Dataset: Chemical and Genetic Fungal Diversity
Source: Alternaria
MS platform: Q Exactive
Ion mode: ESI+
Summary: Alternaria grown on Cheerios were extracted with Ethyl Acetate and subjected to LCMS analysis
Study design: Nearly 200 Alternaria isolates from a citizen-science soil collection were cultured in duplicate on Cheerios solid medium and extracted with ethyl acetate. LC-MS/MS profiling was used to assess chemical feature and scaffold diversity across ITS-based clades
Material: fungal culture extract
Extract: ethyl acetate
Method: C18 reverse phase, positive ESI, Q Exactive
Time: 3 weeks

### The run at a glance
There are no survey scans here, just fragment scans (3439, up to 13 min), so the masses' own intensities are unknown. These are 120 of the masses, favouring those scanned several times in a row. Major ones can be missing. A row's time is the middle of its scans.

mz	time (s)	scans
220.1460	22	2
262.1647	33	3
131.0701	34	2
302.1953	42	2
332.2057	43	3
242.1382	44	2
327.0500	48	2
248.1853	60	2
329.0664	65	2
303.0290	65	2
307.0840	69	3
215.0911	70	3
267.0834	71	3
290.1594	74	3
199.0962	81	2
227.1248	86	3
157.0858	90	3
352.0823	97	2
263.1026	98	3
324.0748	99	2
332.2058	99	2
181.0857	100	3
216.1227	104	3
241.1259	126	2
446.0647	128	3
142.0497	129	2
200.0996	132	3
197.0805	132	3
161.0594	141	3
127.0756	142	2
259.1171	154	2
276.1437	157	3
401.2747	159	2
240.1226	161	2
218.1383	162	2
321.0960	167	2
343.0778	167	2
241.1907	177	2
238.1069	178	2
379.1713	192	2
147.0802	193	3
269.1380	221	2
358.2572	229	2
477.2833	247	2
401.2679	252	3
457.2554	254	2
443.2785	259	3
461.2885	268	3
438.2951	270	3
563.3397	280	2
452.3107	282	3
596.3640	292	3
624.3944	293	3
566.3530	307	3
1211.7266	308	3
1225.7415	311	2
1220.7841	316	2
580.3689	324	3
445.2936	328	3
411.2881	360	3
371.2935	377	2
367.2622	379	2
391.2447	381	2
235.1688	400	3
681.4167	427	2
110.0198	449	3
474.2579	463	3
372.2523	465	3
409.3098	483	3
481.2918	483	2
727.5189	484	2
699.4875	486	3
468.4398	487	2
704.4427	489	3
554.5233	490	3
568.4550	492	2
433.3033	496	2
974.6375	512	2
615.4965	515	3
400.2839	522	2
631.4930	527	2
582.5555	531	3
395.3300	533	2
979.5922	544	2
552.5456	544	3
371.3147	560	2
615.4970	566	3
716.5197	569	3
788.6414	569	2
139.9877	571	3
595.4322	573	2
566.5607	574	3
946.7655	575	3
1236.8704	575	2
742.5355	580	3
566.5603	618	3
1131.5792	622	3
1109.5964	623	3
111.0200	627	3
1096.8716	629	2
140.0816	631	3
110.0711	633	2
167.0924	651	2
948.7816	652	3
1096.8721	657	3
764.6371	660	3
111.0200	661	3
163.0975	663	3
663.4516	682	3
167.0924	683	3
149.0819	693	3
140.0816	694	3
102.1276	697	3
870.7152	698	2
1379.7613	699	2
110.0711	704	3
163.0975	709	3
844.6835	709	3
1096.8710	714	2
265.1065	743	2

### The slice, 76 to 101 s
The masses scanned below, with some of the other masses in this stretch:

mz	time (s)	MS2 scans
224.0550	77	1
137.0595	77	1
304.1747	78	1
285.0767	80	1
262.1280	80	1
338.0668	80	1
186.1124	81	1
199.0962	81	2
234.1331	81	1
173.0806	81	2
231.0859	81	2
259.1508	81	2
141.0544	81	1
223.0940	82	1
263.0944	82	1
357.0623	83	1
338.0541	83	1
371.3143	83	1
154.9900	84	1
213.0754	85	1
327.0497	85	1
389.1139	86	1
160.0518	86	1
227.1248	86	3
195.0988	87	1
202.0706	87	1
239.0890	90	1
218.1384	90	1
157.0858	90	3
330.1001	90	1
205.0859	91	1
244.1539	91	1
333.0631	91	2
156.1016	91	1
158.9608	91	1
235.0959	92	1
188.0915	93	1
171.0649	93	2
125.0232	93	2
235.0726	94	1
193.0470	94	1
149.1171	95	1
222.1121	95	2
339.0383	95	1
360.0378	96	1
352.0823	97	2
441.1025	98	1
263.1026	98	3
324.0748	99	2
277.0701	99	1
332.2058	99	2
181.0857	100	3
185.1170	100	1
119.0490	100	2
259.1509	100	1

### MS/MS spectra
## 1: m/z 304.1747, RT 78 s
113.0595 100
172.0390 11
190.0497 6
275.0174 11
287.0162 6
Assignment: Likely C=C(C)C(=O)OCCOCCOCCOC(=O)C(=C)C (C14H22O6, [M+NH4]+). Estimated probability 0.72. Likely class: Carboxylic acids and derivatives.
Peak formulas, by exact mass:
  113.0595 C6H9O2+ (*CCOC(=O)C(=C)C)
Possible structures for C14H22O6 [M+NH4]+ (probability):
  C=C(C)C(=O)OCCOCCOCCOC(=O)C(=C)C, p=72%
  something else, p=28%

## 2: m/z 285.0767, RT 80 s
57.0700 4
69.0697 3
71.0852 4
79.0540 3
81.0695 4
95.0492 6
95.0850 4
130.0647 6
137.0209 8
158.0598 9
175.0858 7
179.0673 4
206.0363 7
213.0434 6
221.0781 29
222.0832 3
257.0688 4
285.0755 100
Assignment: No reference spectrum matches. Formula: undetermined. By mass alone: 130.0647 C9H8N+, 95.0850 C7H11+, 95.0492 C6H7O+, 81.0695 C6H9+, 79.0540 C6H7+, 71.0852 C5H11+, 69.0697 C5H9+, 57.0700 C4H9+. Often a marker: 130.0647 (indole methylene); isomers are possible.

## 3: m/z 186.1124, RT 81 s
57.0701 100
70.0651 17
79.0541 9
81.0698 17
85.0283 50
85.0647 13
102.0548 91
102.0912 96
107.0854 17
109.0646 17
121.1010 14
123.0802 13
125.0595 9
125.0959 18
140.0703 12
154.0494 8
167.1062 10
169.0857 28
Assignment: C9H16NO3+; most likely C9H15NO3 as [M+H]+. No structure assigned. Estimated probability 0.80.
Peak formulas, by exact mass:
  57.0701 C4H9+ (loss of C5H7NO3)
  70.0651 C4H8N+ (loss of C5H8O3)
  79.0541 C6H7+ (loss of C3H9NO3)
  81.0698 C6H9+ (loss of C3H7NO3)
  85.0283 C4H5O2+ (loss of C5H11NO)
  85.0647 C5H9O+ (loss of C4H7NO2)
  102.0548 C4H8NO2+ (loss of C5H8O)
  102.0912 C5H12NO+ (loss of C4H4O2)
  107.0854 C8H11+ (loss of CH5NO3)
  109.0646 C7H9O+ (loss of C2H7NO2)
  123.0802 C8H11O+ (loss of CH5NO2)
  125.0595 C7H9O2+ (loss of C2H7NO)
  125.0959 C8H13O+ (loss of CH3NO2)
  140.0703 C7H10NO2+ (loss of C2H6O)
  169.0857 C9H13O3+ (loss of NH3)
Possible structures for C9H15NO3 [M+H]+ (probability):
  CC(=O)CC(=O)NC(=O)CC(C)C (in silico), p=7%
  2-methyl-N-(3-oxobutanoyl)butanamide, CCC(C)C(=O)NC(=O)CC(C)=O, p=6%
  N-(3-oxobutanoyl)pentanamide, CCCCC(=O)NC(=O)CC(C)=O, p=4%
  something else, p=83%

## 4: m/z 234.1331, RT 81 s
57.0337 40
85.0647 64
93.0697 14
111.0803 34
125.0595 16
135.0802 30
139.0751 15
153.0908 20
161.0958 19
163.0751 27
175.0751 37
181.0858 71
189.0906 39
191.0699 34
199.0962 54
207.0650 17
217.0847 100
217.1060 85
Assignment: Composition C10H20NO5+; not identified further. Estimated probability 0.94.
Peak formulas, by exact mass:
  57.0337 C3H5O+ (loss of C7H15NO4)
  85.0647 C5H9O+ (loss of C5H11NO4)
  93.0697 C7H9+
  111.0803 C7H11O+ (loss of C3H9NO4)
  125.0595 C7H9O2+
  135.0802 C9H11O+
  139.0751 C8H11O2+
  153.0908 C9H13O2+
  163.0751 C10H11O2+
  181.0858 C10H13O3+ (loss of 2 H2O + NH3)
  199.0962 C10H15O4+ (loss of H2O + NH3)
  217.1060 C10H17O5+ (loss of NH3)
Possible structures for C10H16O5 [M+NH4]+ (probability):
  Decarestrictine M, CC(O)CC1OC(=O)CC2CC(O)C1O2, p=10%
  something else, p=90%

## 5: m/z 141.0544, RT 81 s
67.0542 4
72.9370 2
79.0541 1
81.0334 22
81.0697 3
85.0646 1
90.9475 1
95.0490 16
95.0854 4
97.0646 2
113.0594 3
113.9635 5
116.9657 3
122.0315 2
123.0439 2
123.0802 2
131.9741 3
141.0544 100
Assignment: C7H9O3+; most likely C7H8O3 as [M+H]+. No structure assigned. Estimated probability 0.75.
Peak formulas, by exact mass:
  67.0542 C5H7+ (loss of C2H2O3)
  79.0541 C6H7+ (loss of CH2O3)
  81.0334 C5H5O+ (loss of C2H4O2)
  85.0646 C5H9O+ (loss of C2O2)
  95.0490 C6H7O+ (loss of CH2O2)
  97.0646 C6H9O+ (loss of CO2)
  113.0594 C6H9O2+ (loss of CO)
  123.0439 C7H7O2+ (loss of H2O)
  141.0544 precursor
Possible structures for C7H8O3 [M+H]+ (probability):
  3-(furan-2-yl)propanoic acid, O=C(O)CCc1ccco1, p=12%
  something else, p=88%

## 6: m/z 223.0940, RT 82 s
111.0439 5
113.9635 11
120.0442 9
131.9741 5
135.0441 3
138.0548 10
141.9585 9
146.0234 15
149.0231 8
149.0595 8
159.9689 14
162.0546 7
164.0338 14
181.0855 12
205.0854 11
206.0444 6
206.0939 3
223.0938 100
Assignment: Ion formula probably C10H16NaO4+. This ion alone may not settle the call.

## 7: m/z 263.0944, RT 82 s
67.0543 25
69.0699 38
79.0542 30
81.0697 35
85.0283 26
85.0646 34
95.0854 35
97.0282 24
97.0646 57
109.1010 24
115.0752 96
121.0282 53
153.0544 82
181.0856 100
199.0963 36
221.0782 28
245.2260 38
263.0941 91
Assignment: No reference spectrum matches. Formula: undetermined. By mass alone: 115.0752 C6H11O2+, 109.1010 C8H13+, 97.0646 C6H9O+, 97.0282 C5H5O2+, 95.0854 C7H11+, 85.0646 C5H9O+, 85.0283 C4H5O2+, 81.0697 C6H9+, 79.0542 C6H7+, 69.0699 C5H9+, 67.0543 C5H7+.

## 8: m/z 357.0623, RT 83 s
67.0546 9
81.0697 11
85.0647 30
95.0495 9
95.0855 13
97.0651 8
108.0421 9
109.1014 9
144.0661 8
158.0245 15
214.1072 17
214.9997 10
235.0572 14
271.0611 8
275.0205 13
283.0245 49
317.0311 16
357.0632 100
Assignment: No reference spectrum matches. Formula: undetermined. Precursor loses C3H2O3 to 271.0611. By mass alone: 109.1014 C8H13+, 97.0651 C6H9O+, 95.0855 C7H11+, 95.0495 C6H7O+, 85.0647 C5H9O+, 81.0697 C6H9+, 67.0546 C5H7+.

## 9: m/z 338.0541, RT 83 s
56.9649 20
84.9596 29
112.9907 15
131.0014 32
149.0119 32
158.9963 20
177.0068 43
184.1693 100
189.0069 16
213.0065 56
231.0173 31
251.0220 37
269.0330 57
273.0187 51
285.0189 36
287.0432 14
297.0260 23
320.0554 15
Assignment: Reads as inorganic or metal-containing ion. This scan alone may not settle the call. Estimated probability 0.64.

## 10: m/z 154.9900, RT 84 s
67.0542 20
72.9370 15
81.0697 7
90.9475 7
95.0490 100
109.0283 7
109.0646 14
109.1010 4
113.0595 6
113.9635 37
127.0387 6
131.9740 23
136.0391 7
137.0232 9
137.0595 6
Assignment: Likely iron adduct ion: FeC4H7N2O+. This scan alone may not settle the call. Estimated probability 0.92.

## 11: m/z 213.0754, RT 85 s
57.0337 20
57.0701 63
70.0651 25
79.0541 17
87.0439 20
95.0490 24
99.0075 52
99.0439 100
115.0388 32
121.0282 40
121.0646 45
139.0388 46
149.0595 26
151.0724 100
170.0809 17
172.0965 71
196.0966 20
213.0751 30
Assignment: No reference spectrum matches. Formula: undetermined. Precursor loses CH2O2 + H2O to 149.0595. By mass alone: 139.0388 C7H7O3+, 121.0646 C8H9O+, 115.0388 C5H7O3+, 99.0439 C5H7O2+, 99.0075 C4H3O3+, 95.0490 C6H7O+, 87.0439 C4H7O2+, 79.0541 C6H7+, 70.0651 C4H8N+, 57.0701 C4H9+, 57.0337 C3H5O+. Often a marker: 70.0651 (proline immonium); isomers are possible.

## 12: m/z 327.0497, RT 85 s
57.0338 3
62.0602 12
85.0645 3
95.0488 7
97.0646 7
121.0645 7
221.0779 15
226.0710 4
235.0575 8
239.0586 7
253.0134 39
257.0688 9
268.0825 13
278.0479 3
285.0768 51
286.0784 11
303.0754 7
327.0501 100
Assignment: Reads as metal adduct ion. Estimated probability 0.55.

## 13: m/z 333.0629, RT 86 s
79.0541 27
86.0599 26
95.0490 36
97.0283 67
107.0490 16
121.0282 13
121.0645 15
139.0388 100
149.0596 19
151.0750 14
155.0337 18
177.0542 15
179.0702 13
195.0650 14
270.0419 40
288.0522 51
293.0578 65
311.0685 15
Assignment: Likely calcium adduct ion: CaC15H17O6+. Estimated probability 0.53.

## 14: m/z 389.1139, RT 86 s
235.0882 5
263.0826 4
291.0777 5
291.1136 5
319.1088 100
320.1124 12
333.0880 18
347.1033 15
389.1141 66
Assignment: Reads as metal adduct ion. Estimated probability 0.74.

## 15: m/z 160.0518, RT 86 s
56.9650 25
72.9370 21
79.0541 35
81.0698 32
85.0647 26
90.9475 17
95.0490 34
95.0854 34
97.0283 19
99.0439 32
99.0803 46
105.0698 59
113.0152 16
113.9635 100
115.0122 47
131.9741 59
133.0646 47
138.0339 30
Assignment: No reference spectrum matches. Formula: undetermined. By mass alone: 99.0803 C6H11O+, 95.0854 C7H11+, 95.0490 C6H7O+, 85.0647 C5H9O+, 81.0698 C6H9+, 79.0541 C6H7+.

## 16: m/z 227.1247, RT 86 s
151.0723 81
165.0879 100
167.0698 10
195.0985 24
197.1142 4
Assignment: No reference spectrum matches. Formula candidates: C10H20NaO4+, score 0.11. Precursor loses CH4O to 195.0985.

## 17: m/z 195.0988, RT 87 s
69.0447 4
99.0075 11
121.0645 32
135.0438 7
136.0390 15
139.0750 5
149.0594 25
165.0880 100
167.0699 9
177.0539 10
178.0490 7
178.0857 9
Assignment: Ion formula probably C9H16NaO3+. This scan alone may not settle the call. Estimated probability 0.76.
Peak formulas, by exact mass:
  121.0645 C8H9O+
  139.0750 C8H11O2+
  165.0880 C8H14NaO2+ (loss of CH2O)

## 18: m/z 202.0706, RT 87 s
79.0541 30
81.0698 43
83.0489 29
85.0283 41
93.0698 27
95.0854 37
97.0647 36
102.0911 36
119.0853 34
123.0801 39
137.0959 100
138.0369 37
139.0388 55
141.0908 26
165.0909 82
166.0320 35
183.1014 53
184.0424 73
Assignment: Ion formula probably C8H12NO5+. This scan alone may not settle the call.

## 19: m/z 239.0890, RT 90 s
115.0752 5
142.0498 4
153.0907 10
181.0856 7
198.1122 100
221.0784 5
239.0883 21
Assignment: Ion formula probably C10H16NaO5+. This ion alone may not settle the call. Much of the strong signal is not assigned to this ion.

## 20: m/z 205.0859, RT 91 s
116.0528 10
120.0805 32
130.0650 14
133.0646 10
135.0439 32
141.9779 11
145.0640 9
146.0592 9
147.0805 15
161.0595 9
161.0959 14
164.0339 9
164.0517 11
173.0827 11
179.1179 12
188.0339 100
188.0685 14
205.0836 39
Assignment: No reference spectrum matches. Formula: undetermined. Precursor loses CO2 to 161.0959. By mass alone: 130.0650 C9H8N+.

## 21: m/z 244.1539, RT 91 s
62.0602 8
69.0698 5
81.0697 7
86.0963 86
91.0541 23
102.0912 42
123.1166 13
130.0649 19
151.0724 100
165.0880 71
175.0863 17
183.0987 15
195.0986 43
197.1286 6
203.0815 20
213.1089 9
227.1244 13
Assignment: Ion formula probably C12H22NO4+. Much of the strong signal is not assigned to this ion.

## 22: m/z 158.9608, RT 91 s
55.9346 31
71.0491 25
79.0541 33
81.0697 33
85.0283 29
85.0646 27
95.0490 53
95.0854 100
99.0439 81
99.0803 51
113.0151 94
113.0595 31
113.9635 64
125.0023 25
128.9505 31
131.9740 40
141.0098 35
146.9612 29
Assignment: Likely iron adduct ion: FeC3H5NO3+. Estimated probability 0.96.

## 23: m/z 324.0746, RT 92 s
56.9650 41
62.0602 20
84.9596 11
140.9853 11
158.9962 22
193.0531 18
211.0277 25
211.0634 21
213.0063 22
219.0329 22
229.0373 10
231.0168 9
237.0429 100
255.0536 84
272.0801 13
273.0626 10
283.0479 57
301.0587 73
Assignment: Reads as metal adduct ion. Estimated probability 0.71.

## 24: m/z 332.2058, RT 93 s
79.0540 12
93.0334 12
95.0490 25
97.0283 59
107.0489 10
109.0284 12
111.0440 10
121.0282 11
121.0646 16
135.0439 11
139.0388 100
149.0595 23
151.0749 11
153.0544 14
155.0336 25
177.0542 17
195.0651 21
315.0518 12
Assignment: C16H30NO6+; most likely C16H26O6 as [M+NH4]+. No structure assigned. Estimated probability 0.76.
Peak formulas, by exact mass:
  79.0540 C6H7+
  93.0334 C6H5O+
  95.0490 C6H7O+
  97.0283 C5H5O2+
  107.0489 C7H7O+
  109.0284 C6H5O2+
  111.0440 C6H7O2+
  121.0282 C7H5O2+
  121.0646 C8H9O+
  135.0439 C8H7O2+
  139.0388 C7H7O3+
  149.0595 C9H9O2+
  151.0749 C9H11O2+
  153.0544 C8H9O3+
  155.0336 C7H7O4+
  177.0542 C10H9O3+

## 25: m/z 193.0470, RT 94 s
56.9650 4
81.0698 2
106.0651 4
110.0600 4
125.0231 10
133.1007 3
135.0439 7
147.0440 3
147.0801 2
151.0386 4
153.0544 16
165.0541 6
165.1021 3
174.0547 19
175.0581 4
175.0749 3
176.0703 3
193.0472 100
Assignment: Composition C8H10NaO4+; not identified further. This ion alone may not settle the call.

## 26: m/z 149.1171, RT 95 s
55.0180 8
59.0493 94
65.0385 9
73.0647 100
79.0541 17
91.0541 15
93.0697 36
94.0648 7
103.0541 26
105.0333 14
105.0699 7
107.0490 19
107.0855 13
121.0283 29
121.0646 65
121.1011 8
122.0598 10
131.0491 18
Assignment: C7H17O3+; most likely C7H16O3 as [M+H]+. No structure assigned.

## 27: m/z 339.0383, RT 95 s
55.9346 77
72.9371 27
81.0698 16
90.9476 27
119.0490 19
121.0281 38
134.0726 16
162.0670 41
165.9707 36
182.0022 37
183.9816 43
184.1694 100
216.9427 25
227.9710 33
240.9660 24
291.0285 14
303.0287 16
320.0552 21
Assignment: Likely iron adduct ion: FeC13H17NO6+. Estimated probability 0.80.

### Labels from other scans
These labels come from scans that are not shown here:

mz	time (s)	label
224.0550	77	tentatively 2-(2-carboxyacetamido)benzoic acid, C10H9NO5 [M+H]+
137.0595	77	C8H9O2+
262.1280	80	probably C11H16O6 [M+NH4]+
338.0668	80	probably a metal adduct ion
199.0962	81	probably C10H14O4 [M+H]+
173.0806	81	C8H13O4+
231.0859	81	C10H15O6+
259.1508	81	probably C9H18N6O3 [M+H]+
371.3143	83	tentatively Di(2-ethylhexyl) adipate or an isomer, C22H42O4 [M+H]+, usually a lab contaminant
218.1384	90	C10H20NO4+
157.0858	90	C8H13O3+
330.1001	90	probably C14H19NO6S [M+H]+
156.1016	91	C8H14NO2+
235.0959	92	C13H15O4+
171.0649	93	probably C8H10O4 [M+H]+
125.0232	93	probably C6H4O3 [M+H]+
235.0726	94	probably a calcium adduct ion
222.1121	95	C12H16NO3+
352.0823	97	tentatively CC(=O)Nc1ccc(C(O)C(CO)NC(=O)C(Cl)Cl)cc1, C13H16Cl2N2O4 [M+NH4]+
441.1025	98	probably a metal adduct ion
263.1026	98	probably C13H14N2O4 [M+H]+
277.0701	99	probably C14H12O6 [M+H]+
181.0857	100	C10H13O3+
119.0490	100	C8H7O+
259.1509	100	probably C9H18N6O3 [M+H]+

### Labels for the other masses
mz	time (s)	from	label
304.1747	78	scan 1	likely C=C(C)C(=O)OCCOCCOCCOC(=O)C(=C)C, C14H22O6 [M+NH4]+, usually a lab contaminant
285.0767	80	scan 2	no label
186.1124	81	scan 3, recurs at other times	probably C9H15NO3 [M+H]+ (perhaps background, or a peak's tail)
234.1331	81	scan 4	C10H20NO5+
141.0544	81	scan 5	probably C7H8O3 [M+H]+
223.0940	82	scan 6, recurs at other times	tentatively C10H16NaO4+ (perhaps background, or a peak's tail)
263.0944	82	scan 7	no label
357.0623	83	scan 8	no label
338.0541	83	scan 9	probably an inorganic or metal-containing ion
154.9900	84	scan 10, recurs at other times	probably an iron adduct ion (perhaps background, or a peak's tail)
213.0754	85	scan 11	no label
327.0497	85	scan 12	probably a metal adduct ion
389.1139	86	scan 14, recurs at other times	probably a metal adduct ion (perhaps background, or a peak's tail)
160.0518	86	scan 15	no label
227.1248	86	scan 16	no label
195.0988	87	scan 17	tentatively C9H16NaO3+
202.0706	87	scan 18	tentatively C8H12NO5+
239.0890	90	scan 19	tentatively C10H16NaO5+ (the spectrum may be mixed)
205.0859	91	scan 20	no label
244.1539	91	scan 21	tentatively C12H22NO4+ (the spectrum may be mixed)
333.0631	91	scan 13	probably a calcium adduct ion
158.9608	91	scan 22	probably an iron adduct ion
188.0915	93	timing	probably [M+NH4]+ of the molecule that gives 171.0649 (C8H10O4)
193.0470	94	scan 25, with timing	probably [M+Na]+ of the molecule that gives 171.0649 (C8H10O4)
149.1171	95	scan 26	probably C7H16O3 [M+H]+
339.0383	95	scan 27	probably an iron adduct ion
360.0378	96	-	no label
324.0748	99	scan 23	probably a metal adduct ion
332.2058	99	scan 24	probably C16H26O6 [M+NH4]+
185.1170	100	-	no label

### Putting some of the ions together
- At 93 s, 3 masses probably come from one molecule, C8H10O4: 171.0649 [M+H]+, 193.0470 [M+Na]+ and 188.0915 [M+NH4]+.